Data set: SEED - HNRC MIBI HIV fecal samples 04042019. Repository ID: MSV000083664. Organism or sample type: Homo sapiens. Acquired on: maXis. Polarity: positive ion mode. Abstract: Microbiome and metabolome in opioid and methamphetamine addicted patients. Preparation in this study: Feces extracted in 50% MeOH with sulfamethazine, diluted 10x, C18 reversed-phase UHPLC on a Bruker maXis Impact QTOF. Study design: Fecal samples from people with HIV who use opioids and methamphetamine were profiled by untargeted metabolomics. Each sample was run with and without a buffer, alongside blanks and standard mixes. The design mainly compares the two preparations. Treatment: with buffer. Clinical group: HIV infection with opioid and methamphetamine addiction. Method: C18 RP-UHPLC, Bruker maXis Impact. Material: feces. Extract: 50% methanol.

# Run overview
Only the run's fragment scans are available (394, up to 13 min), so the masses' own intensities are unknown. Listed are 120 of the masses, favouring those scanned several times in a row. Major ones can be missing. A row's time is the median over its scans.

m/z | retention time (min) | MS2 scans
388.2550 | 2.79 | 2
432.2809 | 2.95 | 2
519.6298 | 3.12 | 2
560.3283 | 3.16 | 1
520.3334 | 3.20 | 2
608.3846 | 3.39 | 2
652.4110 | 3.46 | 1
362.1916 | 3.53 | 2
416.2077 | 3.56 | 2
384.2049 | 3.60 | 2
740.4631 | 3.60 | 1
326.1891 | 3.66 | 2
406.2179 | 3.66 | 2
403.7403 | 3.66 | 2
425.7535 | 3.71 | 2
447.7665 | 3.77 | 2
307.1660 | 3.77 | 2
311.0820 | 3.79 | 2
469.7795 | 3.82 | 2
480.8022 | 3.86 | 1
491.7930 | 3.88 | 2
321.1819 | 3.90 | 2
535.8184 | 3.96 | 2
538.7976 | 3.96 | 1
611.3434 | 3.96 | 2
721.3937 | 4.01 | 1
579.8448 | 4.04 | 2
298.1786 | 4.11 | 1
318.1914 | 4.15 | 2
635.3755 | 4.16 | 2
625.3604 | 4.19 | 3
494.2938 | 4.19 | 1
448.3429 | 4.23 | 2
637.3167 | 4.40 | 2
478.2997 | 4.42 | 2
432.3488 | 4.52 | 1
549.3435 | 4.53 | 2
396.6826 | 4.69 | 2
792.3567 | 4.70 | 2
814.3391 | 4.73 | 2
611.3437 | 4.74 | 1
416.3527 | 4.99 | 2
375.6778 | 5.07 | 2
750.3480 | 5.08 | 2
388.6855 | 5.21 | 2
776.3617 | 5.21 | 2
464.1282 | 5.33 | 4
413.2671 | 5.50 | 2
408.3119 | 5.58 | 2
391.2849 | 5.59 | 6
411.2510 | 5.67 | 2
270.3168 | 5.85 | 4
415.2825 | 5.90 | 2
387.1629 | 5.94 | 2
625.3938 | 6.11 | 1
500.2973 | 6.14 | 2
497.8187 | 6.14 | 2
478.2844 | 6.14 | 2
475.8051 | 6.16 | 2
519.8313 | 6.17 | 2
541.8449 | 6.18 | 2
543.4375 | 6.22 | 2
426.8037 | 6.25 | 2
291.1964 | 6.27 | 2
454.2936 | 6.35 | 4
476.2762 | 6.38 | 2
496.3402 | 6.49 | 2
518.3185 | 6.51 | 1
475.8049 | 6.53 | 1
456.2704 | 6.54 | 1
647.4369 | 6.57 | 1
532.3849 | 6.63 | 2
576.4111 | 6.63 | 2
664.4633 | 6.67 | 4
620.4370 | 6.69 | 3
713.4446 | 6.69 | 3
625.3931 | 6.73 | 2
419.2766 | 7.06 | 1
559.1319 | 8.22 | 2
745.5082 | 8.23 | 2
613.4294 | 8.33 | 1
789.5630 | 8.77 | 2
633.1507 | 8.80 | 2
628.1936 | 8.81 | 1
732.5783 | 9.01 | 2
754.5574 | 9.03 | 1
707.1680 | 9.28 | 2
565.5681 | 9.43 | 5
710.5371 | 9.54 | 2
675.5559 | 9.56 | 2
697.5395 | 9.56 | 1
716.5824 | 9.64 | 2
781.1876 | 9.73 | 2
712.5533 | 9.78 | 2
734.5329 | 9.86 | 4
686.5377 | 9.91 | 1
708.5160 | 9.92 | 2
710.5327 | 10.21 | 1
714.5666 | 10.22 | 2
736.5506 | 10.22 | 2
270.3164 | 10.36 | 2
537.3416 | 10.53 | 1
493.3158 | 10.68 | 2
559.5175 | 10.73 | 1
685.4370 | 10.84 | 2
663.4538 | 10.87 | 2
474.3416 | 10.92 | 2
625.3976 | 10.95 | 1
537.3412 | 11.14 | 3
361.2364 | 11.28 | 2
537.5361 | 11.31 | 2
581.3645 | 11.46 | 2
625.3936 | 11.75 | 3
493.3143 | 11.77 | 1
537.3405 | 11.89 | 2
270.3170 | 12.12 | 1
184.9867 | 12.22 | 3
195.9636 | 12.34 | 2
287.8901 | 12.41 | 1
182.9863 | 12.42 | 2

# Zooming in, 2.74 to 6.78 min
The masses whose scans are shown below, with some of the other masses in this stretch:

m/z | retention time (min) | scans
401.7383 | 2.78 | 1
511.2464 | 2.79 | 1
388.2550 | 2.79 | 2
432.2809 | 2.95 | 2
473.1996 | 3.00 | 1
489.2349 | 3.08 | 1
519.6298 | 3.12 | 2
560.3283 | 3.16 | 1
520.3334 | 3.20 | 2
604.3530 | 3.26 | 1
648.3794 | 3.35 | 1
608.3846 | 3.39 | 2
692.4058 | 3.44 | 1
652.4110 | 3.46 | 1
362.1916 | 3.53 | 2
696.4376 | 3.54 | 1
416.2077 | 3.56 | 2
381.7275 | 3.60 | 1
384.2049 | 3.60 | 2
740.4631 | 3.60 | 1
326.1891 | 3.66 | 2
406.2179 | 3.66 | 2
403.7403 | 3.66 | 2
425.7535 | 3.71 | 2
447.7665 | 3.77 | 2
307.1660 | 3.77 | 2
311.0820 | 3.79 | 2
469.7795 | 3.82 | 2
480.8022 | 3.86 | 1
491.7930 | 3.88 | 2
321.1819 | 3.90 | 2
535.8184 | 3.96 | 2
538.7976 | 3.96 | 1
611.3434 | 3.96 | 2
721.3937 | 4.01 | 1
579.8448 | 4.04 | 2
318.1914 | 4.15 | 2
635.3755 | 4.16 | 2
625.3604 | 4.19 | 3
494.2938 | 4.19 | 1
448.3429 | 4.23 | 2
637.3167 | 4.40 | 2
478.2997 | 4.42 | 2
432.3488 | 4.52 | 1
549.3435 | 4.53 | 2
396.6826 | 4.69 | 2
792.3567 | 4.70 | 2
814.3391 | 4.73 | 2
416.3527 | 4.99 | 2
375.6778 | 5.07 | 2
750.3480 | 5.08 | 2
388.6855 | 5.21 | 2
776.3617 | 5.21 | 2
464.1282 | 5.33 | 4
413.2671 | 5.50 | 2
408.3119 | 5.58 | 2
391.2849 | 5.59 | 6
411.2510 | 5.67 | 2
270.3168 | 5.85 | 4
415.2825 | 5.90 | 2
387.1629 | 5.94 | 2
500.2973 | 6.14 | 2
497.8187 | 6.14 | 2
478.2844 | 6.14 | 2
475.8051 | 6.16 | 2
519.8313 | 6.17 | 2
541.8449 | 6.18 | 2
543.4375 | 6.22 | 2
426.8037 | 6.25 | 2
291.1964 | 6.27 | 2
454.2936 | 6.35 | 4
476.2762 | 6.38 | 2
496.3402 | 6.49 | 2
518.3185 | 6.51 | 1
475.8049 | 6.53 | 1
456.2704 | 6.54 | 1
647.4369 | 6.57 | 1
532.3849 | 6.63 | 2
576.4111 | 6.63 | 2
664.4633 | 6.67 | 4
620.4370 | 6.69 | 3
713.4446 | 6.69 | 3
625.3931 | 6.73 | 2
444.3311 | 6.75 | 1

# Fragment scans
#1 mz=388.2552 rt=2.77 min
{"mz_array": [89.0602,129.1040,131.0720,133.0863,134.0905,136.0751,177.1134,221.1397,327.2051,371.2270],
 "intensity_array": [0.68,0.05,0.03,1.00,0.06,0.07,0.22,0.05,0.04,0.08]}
[M+NH4]+ of C16H34O9, probably Octaethylene glycol, OCCOCCOCCOCCOCCOCCOCCOCCO.
Ranked candidates for C16H34O9 [M+NH4]+: Octaethylene glycol, OCCOCCOCCOCCOCCOCCOCCOCCO 0.87 | none of these 0.13
Assigned peaks: 327.2051 C14H31O8+ from *OCCOCCOCCOCCOCCOCCOCCO | 177.1134 C8H17O4+ from *CCOCCOCCOCCO | 133.0863 C6H13O3+ from *CCOCCOCCO | 89.0602 C4H9O2+ from *CCOCCO

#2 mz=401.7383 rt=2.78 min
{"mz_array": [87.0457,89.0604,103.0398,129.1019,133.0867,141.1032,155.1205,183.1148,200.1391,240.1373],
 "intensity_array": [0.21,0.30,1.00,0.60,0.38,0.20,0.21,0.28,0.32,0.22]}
Fragments with one fitting formula: 141.1032 C7H13N2O+, 103.0398 C4H7O3+, 89.0604 C4H9O2+. Possible markers: 89.0604 (polyethylene glycol unit). No confident formula. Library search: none.

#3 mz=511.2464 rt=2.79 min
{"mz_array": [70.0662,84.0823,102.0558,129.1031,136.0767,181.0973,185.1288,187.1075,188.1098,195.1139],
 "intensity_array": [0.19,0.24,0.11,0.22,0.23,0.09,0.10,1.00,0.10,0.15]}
Fragments with one fitting formula: 136.0767 C8H10NO+, 129.1031 C6H13N2O+, 102.0558 C4H8NO2+, 70.0662 C4H8N+. Possible markers: 136.0767 (tyrosine immonium), 70.0662 (proline immonium). No confident formula. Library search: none.

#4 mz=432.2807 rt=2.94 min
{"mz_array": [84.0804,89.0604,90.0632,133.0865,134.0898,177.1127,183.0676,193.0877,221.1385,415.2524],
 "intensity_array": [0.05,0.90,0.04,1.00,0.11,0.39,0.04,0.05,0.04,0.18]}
[M+NH4]+ of C18H38O10, probably Nonaethylene glycol, OCCOCCOCCOCCOCCOCCOCCOCCOCCO.
Ranked candidates for C18H38O10 [M+NH4]+: Nonaethylene glycol, OCCOCCOCCOCCOCCOCCOCCOCCOCCO 0.86 | none of these 0.14
Assigned peaks: 221.1385 C10H21O5+ from *CCOCCOCCOCCOCCO | 193.0877 C11H13O3+ | 177.1127 C8H17O4+ from *CCOCCOCCOCCO | 133.0865 C6H13O3+ from *CCOCCOCCO | 89.0604 C4H9O2+ from *CCOCCO

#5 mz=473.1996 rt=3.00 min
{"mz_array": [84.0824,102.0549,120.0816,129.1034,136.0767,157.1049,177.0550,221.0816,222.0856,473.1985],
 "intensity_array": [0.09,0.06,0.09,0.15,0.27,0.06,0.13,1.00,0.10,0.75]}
Fragments with one fitting formula: 136.0767 C8H10NO+, 129.1034 C6H13N2O+, 120.0816 C8H10N+, 102.0549 C4H8NO2+. Possible markers: 136.0767 (tyrosine immonium). No confident formula. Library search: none.

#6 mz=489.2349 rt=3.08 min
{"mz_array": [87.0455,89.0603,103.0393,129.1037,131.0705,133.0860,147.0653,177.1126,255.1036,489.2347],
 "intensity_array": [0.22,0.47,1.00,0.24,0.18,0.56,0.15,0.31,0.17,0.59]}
Fragments with one fitting formula: 129.1037 C6H13N2O+, 103.0393 C4H7O3+, 89.0603 C4H9O2+, 87.0455 C4H7O2+. Possible markers: 89.0603 (polyethylene glycol unit). Tentative formulas, best first: C24H33N4O7+ 0.20. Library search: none.

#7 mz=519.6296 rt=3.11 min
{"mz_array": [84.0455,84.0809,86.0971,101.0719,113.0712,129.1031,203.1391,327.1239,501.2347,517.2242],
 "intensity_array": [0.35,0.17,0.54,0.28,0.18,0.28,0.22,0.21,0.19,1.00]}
Fragments with one fitting formula: 113.0712 C5H9N2O+, 101.0719 C4H9N2O+, 86.0971 C5H12N+, 84.0809 C5H10N+, 84.0455 C4H6NO+. Possible markers: 86.0971 (leucine or isoleucine immonium), 84.0809 (lysine or pipecolate immonium), 84.0455 (glutamate or glutamine fragment). No confident formula. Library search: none.

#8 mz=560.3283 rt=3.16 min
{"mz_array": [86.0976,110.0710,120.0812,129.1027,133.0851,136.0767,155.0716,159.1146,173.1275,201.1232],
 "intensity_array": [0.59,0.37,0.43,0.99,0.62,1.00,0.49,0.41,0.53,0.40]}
Ion formula C24H50NO13+; adduct and structure open. This scan alone may not settle the call.

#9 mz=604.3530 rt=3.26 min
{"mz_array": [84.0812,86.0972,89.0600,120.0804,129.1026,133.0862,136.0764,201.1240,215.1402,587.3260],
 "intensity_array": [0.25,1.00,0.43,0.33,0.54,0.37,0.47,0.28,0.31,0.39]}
Ion formula C26H54NO14+; adduct and structure open. This scan alone may not settle the call.

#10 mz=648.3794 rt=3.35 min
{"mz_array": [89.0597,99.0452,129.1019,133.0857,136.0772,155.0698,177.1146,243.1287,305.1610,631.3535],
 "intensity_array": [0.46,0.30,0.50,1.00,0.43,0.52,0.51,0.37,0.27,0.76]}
Ion formula probably C28H58NO15+. This scan alone may not settle the call.

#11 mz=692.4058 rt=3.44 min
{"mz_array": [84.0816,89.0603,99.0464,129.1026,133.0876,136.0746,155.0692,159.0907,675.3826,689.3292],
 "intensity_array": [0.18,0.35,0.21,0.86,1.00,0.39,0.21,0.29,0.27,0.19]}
Ion formula probably C30H62NO16+. This scan alone may not settle the call.
Assigned peaks: 675.3826 C30H59O16+ | 133.0876 C6H13O3+ | 89.0603 C4H9O2+

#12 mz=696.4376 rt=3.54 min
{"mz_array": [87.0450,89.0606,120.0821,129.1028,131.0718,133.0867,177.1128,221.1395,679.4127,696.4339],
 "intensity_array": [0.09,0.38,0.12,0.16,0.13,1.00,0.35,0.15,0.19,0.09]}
[M+NH4]+ of C30H62O16, probably HO-PEG15-OH, OCCOCCOCCOCCOCCOCCOCCOCCOCCOCCOCCOCCOCCOCCOCCO.
Ranked candidates for C30H62O16 [M+NH4]+: HO-PEG15-OH, OCCOCCOCCOCCOCCOCCOCCOCCOCCOCCOCCOCCOCCOCCOCCO 0.72 | none of these 0.28
Assigned peaks: 696.4339 C30H66NO16+ (precursor) | 679.4127 C30H63O16+ | 221.1395 C10H21O5+ from *CCOCCOCCOCCOCCO | 177.1128 C8H17O4+ from *CCOCCOCCOCCO | 133.0867 C6H13O3+ from *CCOCCOCCO | 131.0718 C6H11O3+ | 89.0606 C4H9O2+ from *CCOCCO | 87.0450 C4H7O2+

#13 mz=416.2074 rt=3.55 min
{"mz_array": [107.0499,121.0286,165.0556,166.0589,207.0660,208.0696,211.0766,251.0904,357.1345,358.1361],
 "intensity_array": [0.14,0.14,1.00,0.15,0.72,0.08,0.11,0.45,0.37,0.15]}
Ion formula probably C23H30NO6+.
Assigned peaks: 357.1345 C20H21O6+ | 211.0766 C14H11O2+ | 207.0660 C11H11O4+ | 165.0556 C9H9O3+ | 121.0286 C7H5O2+ | 107.0499 C7H7O+

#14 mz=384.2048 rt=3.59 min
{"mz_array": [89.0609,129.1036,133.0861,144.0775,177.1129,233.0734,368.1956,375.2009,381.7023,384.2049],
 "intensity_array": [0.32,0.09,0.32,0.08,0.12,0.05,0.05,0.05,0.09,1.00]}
Fragments with one fitting formula: 129.1036 C6H13N2O+, 89.0609 C4H9O2+. Possible markers: 89.0609 (polyethylene glycol unit). No confident formula. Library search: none.

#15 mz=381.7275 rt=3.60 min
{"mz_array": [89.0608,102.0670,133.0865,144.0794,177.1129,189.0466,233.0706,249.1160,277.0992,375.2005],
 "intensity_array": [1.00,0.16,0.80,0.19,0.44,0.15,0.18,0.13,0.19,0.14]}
Fragments with one fitting formula: 89.0608 C4H9O2+. Possible markers: 89.0608 (polyethylene glycol unit). No confident formula. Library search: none.

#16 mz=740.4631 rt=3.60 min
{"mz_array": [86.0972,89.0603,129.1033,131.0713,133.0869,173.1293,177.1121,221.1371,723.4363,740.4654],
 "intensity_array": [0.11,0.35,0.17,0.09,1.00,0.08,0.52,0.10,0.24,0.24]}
[M+NH4]+ of C32H66O17; best candidate, uncertain: HO-PEG16-OH, OCCOCCOCCOCCOCCOCCOCCOCCOCCOCCOCCOCCOCCOCCOCCOCCO.
Ranked candidates for C32H66O17 [M+NH4]+: HO-PEG16-OH, OCCOCCOCCOCCOCCOCCOCCOCCOCCOCCOCCOCCOCCOCCOCCOCCO 0.66 | none of these 0.34
Assigned peaks: 740.4654 C32H70NO17+ (precursor) | 177.1121 C8H17O4+ | 133.0869 C6H13O3+ | 131.0713 C6H11O3+ | 89.0603 C4H9O2+

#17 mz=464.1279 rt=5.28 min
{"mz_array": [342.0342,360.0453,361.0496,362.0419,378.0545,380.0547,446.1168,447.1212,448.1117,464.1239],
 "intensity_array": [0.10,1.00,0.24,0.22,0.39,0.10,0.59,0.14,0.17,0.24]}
[M+H]+ of C23H23ClFNO6; a weak lead is COc1cc2c(cc1C(O)c1cccc(Cl)c1F)c(=O)c(C(=O)O)cn2C(CO)C(C)C or something close to it. Likely class: Quinolines and derivatives.
Ranked candidates for C23H23ClFNO6 [M+H]+: COc1cc2c(cc1C(O)c1cccc(Cl)c1F)c(=O)c(C(=O)O)cn2C(CO)C(C)C 0.30 | COc1cc2c(cc1Cc1ccc(O)c(Cl)c1F)c(=O)c(C(=O)O)cn2C(CO)C(C)C 0.22 | COc1cc2c(cc1Cc1cccc(Cl)c1F)c(O)c(C(=O)O)c(=O)n2C(CO)C(C)C 0.04 | none of these 0.44
Assigned peaks: 448.1117 C23H22ClFO6+• | 446.1168 C23H22ClFNO5+ | 378.0545 C18H14ClFNO5+ | 362.0419 C21H10ClFNO2+ | 360.0453 C18H12ClFNO4+

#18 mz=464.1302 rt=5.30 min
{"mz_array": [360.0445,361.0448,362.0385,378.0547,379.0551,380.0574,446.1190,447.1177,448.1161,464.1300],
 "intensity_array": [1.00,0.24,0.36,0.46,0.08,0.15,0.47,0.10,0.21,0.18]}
Ion formula C23H24ClFNO6+; adduct and structure open. Likely class: Quinolines and derivatives.
Assigned peaks: 464.1300 C23H24ClFNO6+ (precursor) | 446.1190 C23H22ClFNO5+ | 379.0551 C22H13ClFO3+ | 378.0547 C18H14ClFNO5+ | 362.0385 C21H10ClFNO2+ | 361.0448 C22H11ClFO2+ | 360.0445 C18H12ClFNO4+

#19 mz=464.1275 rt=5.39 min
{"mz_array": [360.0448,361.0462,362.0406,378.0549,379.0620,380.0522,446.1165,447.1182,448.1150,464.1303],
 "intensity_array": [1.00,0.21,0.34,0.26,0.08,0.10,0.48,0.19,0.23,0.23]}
[M+H]+ of C23H23ClFNO6; a weak lead is COc1cc2c(cc1C(O)c1cccc(Cl)c1F)c(=O)c(C(=O)O)cn2C(CO)C(C)C or something close to it.
Ranked candidates for C23H23ClFNO6 [M+H]+: COc1cc2c(cc1C(O)c1cccc(Cl)c1F)c(=O)c(C(=O)O)cn2C(CO)C(C)C 0.30 | COc1cc2c(cc1Cc1ccc(O)c(Cl)c1F)c(=O)c(C(=O)O)cn2C(CO)C(C)C 0.22 | COc1cc2c(cc1Cc1cccc(Cl)c1F)c(O)c(C(=O)O)c(=O)n2C(CO)C(C)C 0.04 | none of these 0.44
Assigned peaks: 464.1303 C23H24ClFNO6+ (precursor) | 446.1165 C23H22ClFNO5+ | 380.0522 C21H12ClFNO3+ | 378.0549 C18H14ClFNO5+ | 362.0406 C21H10ClFNO2+ | 360.0448 C18H12ClFNO4+

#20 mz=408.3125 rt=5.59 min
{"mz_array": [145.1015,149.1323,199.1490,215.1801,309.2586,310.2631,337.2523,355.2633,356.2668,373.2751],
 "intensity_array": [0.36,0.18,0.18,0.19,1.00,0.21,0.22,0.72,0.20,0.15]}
[M+NH4]+ of C24H38O4; best candidate, uncertain: 12-Ketolithocholic acid, CC(CCC(=O)O)C1CCC2C3CCC4CC(O)CCC4(C)C3CC(=O)C12C.
Ranked candidates for C24H38O4 [M+NH4]+: 12-Ketolithocholic acid, CC(CCC(=O)O)C1CCC2C3CCC4CC(O)CCC4(C)C3CC(=O)C12C 0.57 | 7beta-Hydroxy-12-oxo-5beta-cholan-24-oic Acid, CC(CCC(=O)O)C1CCC2C3C(O)CC4CCCCC4(C)C3CC(=O)C12C 0.07 | 3a,7k-chenodeoxy-cholic-acid, CC(CCC(=O)O)C1CCC2C3C(=O)CC4CC(O)CCC4(C)C3CCC12C 0.06 | none of these 0.30
Assigned peaks: 373.2751 C24H37O3+ | 355.2633 C24H35O2+ | 309.2586 C23H33+ | 215.1801 C16H23+ | 199.1490 C15H19+ | 145.1015 C11H13+

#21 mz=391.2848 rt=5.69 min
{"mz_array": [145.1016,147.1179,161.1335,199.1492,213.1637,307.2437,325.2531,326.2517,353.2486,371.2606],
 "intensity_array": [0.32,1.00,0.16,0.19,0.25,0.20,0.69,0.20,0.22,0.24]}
Comes out with scan 20, and the two masses fit one molecule, C24H38O4, as [M+NH4]+ there and [M+H]+ here. Likely 12-Ketolithocholic acid, CC(CCC(=O)O)C1CCC2C3CCC4CC(O)CCC4(C)C3CC(=O)C12C or a close isomer (C24H38O4, [M+H]+). Likely class: Steroids and steroid derivatives.
Ranked candidates for C24H38O4 [M+H]+: 12-Ketolithocholic acid, CC(CCC(=O)O)C1CCC2C3CCC4CC(O)CCC4(C)C3CC(=O)C12C 0.50 | 7beta-Hydroxy-12-oxo-5beta-cholan-24-oic Acid, CC(CCC(=O)O)C1CCC2C3C(O)CC4CCCCC4(C)C3CC(=O)C12C 0.04 | none of these 0.46
Assigned peaks: 325.2531 C23H33O+ | 307.2437 C23H31+ | 199.1492 C15H19+ | 161.1335 C12H17+ | 147.1179 C11H15+ | 145.1016 C11H13+

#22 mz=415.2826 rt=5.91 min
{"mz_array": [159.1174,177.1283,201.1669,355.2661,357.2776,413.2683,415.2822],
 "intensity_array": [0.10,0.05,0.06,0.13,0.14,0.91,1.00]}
Ion formula C24H40NaO4+; adduct and structure open.

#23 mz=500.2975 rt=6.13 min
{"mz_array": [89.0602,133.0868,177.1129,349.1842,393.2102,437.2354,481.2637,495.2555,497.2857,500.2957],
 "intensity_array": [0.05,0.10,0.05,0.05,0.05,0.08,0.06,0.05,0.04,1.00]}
Fragments with one fitting formula: 89.0602 C4H9O2+. Possible markers: 89.0602 (polyethylene glycol unit). No confident formula. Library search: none.

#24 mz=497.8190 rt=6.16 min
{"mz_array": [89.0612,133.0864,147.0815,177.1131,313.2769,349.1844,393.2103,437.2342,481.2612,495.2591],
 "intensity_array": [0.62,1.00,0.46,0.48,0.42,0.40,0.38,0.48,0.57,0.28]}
No confident formula. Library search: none.

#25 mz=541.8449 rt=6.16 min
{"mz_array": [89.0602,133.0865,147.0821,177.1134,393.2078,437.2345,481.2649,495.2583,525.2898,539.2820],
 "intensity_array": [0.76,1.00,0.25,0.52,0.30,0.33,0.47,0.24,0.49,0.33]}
Fragments with one fitting formula: 89.0602 C4H9O2+. Possible markers: 89.0602 (polyethylene glycol unit). No confident formula. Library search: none.

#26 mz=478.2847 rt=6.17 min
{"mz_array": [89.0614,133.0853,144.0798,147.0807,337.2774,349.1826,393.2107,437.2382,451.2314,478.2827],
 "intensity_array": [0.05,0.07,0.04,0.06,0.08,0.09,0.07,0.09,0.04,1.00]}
No confident formula. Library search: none.

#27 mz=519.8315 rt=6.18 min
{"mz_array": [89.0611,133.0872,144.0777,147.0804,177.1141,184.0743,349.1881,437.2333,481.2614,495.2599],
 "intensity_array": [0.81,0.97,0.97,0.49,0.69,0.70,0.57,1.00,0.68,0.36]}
Fragments with one fitting formula: 133.0872 C6H13O3+, 89.0611 C4H9O2+. Possible markers: 133.0872 (polyethylene glycol unit), 89.0611 (polyethylene glycol unit). No confident formula. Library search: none.

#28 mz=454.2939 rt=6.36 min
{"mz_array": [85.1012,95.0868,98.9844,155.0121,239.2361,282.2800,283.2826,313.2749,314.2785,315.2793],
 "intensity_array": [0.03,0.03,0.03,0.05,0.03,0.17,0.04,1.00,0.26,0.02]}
Fragments are those of a lysophosphatidylethanolamine. Mass fits LPE 16:0, C21H44NO7P, as [M+H]+.
Assigned peaks: 313.2749 C19H37O3+ | 282.2800 C18H36NO+ | 155.0121 C3H8O5P+

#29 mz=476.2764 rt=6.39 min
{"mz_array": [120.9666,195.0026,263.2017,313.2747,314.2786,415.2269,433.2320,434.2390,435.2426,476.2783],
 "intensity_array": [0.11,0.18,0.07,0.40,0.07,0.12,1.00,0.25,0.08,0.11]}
Elutes with scan 28, and the two masses fit one molecule, C21H44NO7P, as [M+H]+ there and [M+Na]+ here. That would make the ion C21H44NNaO7P+.

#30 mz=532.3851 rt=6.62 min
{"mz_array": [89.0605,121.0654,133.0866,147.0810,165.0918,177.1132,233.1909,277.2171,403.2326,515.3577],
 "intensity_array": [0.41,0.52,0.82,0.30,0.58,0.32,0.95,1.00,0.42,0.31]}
[M+NH4]+ of C28H50O8, probably CC(C)(C)CC(C)(C)c1ccc(OCCOCCOCCOCCOCCOCCOCCO)cc1.
Ranked candidates for C28H50O8 [M+NH4]+: CC(C)(C)CC(C)(C)c1ccc(OCCOCCOCCOCCOCCOCCOCCO)cc1 0.76 | none of these 0.24
Assigned peaks: 403.2326 C20H35O8+ from *c1ccc(OCCOCCOCCOCCOCCOCCOCCO)cc1 | 277.2171 C18H29O2+ from *CCOCCOc1ccc(C(C)(C)CC(C)(C)C)cc1 | 233.1909 C16H25O+ from *CCOc1ccc(C(C)(C)CC(C)(C)C)cc1 | 165.0918 C10H13O2+ | 147.0810 C10H11O+ | 121.0654 C8H9O+

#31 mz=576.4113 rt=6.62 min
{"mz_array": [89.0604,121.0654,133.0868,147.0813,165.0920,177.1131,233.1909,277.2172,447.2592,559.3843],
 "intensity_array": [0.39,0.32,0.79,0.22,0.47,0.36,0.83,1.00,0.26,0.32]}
[M+NH4]+ of C30H54O9; best candidate, uncertain: Anapoe-X-114, CC(C)(C)CC(C)(C)c1ccc(OCCOCCOCCOCCOCCOCCOCCOCCO)cc1. Likely class: Benzene and substituted derivatives.
Ranked candidates for C30H54O9 [M+NH4]+: Anapoe-X-114, CC(C)(C)CC(C)(C)c1ccc(OCCOCCOCCOCCOCCOCCOCCOCCO)cc1 0.59 | none of these 0.41
Assigned peaks: 559.3843 C30H55O9+ | 447.2592 C22H39O9+ | 277.2172 C18H29O2+ | 233.1909 C16H25O+ | 177.1131 C8H17O4+ | 165.0920 C10H13O2+ | 147.0813 C10H11O+ | 133.0868 C6H13O3+ | 121.0654 C8H9O+ | 89.0604 C4H9O2+

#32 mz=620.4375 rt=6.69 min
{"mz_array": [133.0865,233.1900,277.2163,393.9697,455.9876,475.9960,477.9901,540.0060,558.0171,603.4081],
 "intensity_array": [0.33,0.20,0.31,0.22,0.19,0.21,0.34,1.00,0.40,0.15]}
Ion formula C32H62NO10+; adduct and structure open. This scan alone may not settle the call. Some main peaks are unassigned, so the spectrum may be mixed.

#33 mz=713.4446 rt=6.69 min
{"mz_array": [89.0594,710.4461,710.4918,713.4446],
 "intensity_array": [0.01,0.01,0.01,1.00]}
Ion formula probably C36H66NaO12+. This scan alone may not settle the call.

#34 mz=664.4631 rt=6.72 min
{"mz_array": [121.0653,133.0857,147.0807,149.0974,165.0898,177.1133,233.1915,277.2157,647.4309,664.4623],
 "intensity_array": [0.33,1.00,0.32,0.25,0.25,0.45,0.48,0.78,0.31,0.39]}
C34H66NO11+; most likely C34H62O11 as [M+NH4]+. No structure assigned. This scan alone may not settle the call.
Ranked candidates for C34H62O11 [M+NH4]+: Oxtoxynol-10, CC(C)(C)CC(C)(C)c1ccc(OCCOCCOCCOCCOCCOCCOCCOCCOCCOCCO)cc1 0.43 | CCCCCCCCc1ccc(OCCOCCOCCOCCOCCOCCOCCOCCOCCOCCO)cc1 0.09 | none of these 0.48
Assigned peaks: 664.4623 C34H66NO11+ (precursor) | 233.1915 C16H25O+ | 177.1133 C8H17O4+ | 149.0974 C10H13O+ | 147.0807 C10H11O+ | 133.0857 C6H13O3+ | 121.0653 C8H9O+

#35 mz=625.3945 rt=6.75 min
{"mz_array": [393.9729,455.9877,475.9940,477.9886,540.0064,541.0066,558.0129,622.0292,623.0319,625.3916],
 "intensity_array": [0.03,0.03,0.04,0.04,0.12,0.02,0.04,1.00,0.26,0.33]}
Ion formula C32H58NaO10+; adduct and structure open. This ion alone may not settle the call. Some main peaks are unassigned, so the spectrum may be mixed.

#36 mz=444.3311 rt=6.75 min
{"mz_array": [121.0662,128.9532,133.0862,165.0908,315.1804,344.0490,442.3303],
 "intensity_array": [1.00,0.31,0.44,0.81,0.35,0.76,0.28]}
Ion formula probably C24H46NO6+.

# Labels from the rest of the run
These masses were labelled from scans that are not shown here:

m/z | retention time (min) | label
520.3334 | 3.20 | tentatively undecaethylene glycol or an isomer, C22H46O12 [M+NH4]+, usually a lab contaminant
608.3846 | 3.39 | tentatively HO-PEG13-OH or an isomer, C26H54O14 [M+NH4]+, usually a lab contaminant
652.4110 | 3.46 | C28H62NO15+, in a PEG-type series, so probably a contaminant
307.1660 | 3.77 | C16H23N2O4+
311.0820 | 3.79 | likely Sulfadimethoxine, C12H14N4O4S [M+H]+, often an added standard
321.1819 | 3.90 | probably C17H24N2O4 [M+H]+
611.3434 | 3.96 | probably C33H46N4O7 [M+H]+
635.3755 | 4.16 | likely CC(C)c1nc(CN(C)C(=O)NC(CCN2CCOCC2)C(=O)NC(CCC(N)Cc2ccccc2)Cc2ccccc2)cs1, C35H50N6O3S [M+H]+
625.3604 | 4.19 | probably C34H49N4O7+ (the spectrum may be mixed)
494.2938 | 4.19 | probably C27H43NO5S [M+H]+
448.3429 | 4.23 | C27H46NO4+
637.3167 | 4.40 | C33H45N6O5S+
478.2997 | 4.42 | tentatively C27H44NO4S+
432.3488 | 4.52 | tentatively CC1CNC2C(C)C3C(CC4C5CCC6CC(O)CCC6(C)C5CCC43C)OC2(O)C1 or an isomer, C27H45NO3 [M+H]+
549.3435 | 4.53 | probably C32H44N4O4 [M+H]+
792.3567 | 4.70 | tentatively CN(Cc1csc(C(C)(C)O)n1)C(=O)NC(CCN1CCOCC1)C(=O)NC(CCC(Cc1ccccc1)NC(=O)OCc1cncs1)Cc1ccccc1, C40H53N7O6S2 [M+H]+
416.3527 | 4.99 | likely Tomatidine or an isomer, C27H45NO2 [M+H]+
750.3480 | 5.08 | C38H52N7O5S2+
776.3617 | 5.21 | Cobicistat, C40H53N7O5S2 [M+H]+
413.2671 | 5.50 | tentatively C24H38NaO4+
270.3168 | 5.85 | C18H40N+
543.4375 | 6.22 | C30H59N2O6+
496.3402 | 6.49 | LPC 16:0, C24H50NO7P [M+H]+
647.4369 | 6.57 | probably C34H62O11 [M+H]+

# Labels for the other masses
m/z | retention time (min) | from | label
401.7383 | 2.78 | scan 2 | unlabelled
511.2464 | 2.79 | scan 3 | unlabelled
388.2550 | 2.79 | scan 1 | likely Octaethylene glycol, C16H34O9 [M+NH4]+, usually a lab contaminant
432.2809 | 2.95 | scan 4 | likely Nonaethylene glycol, C18H38O10 [M+NH4]+, usually a lab contaminant
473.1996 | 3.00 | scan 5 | unlabelled
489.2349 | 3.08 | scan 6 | unlabelled
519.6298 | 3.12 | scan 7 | unlabelled
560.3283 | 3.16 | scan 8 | probably C24H50NO13+
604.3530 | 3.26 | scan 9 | probably C26H54NO14+
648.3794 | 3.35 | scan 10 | tentatively C28H58NO15+
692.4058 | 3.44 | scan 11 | tentatively C30H62NO16+
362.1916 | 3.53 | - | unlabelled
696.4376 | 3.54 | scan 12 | likely HO-PEG15-OH, C30H62O16 [M+NH4]+, usually a lab contaminant
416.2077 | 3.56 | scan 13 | tentatively C23H30NO6+
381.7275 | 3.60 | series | probably a PEG-type polymer or detergent, in a series 44.026 Da apart in neutral mass
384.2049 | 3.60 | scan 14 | unlabelled
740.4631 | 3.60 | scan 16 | tentatively HO-PEG16-OH, C32H66O17 [M+NH4]+, usually a lab contaminant
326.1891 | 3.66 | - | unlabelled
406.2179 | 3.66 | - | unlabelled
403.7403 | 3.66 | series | probably a PEG-type polymer or detergent, in a series 44.026 Da apart in neutral mass
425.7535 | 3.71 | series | probably a PEG-type polymer or detergent, in a series 44.026 Da apart in neutral mass
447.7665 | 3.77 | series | probably a PEG-type polymer or detergent, in a series 44.026 Da apart in neutral mass
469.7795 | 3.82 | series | probably a PEG-type polymer or detergent, in a series 44.026 Da apart in neutral mass
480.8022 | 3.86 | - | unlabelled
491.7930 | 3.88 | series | probably a PEG-type polymer or detergent, in a series 44.026 Da apart in neutral mass
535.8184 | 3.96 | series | probably a PEG-type polymer or detergent, in a series 44.026 Da apart in neutral mass
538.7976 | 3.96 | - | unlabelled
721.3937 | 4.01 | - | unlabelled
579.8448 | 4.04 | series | probably a PEG-type polymer or detergent, in a series 44.026 Da apart in neutral mass
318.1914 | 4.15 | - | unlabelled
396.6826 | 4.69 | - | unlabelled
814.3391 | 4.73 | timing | probably [M+Na]+ of the molecule that gives 792.3567 (C40H53N7O6S2)
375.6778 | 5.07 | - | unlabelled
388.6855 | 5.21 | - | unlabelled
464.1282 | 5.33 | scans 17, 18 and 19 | tentatively COc1cc2c(cc1C(O)c1cccc(Cl)c1F)c(=O)c(C(=O)O)cn2C(CO)C(C)C or an isomer, C23H23ClFNO6 [M+H]+
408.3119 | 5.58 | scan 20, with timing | probably [M+NH4]+ of the molecule that gives 391.2849 (likely 12-Ketolithocholic acid or an isomer)
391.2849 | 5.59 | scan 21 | likely 12-Ketolithocholic acid or an isomer, C24H38O4 [M+H]+
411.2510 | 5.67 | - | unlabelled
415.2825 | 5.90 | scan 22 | probably C24H40NaO4+
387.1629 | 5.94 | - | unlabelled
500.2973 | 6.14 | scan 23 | unlabelled
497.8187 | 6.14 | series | probably a PEG-type polymer or detergent, in a series 44.026 Da apart in neutral mass
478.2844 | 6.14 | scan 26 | unlabelled
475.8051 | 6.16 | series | probably a PEG-type polymer or detergent, in a series 44.026 Da apart in neutral mass
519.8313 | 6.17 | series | probably a PEG-type polymer or detergent, in a series 44.026 Da apart in neutral mass
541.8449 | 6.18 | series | probably a PEG-type polymer or detergent, in a series 44.026 Da apart in neutral mass
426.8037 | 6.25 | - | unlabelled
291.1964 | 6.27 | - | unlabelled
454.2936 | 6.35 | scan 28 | LPE 16:0, C21H44NO7P [M+H]+
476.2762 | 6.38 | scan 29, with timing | probably [M+Na]+ of the molecule that gives 454.2936 (LPE 16:0)
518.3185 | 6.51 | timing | probably [M+Na]+ of the molecule that gives 496.3402 (LPC 16:0)
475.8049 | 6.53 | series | probably a PEG-type polymer or detergent, in a series 44.026 Da apart in neutral mass
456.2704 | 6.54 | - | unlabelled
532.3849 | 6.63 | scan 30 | likely CC(C)(C)CC(C)(C)c1ccc(OCCOCCOCCOCCOCCOCCOCCO)cc1, C28H50O8 [M+NH4]+, usually a lab contaminant
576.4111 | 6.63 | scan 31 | tentatively Anapoe-X-114, C30H54O9 [M+NH4]+, usually a lab contaminant
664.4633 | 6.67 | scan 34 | probably C34H62O11 [M+NH4]+
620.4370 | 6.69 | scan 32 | probably C32H62NO10+ (the spectrum may be mixed)
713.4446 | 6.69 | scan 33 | tentatively C36H66NaO12+
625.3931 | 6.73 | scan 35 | probably C32H58NaO10+ (the spectrum may be mixed)
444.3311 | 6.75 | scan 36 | tentatively C24H46NO6+

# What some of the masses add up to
- At 4.70 min, 2 masses probably come from one molecule, tentatively CN(Cc1csc(C(C)(C)O)n1)C(=O)NC(CCN1CCOCC1)C(=O)NC(CCC(Cc1ccccc1)NC(=O)OCc1cncs1)Cc1ccccc1 (C40H53N7O6S2): 792.3567 [M+H]+ and 814.3391 [M+Na]+.
- At 5.59 min, 2 masses probably come from one molecule, likely 12-Ketolithocholic acid or an isomer (C24H38O4): 391.2849 [M+H]+ and 408.3119 [M+NH4]+.
- At 6.35 min, 2 masses probably come from one molecule, LPE 16:0 (C21H44NO7P): 454.2936 [M+H]+ and 476.2762 [M+Na]+.
- At 6.49 min, 2 masses probably come from one molecule, LPC 16:0 (C24H50NO7P): 496.3402 [M+H]+ and 518.3185 [M+Na]+.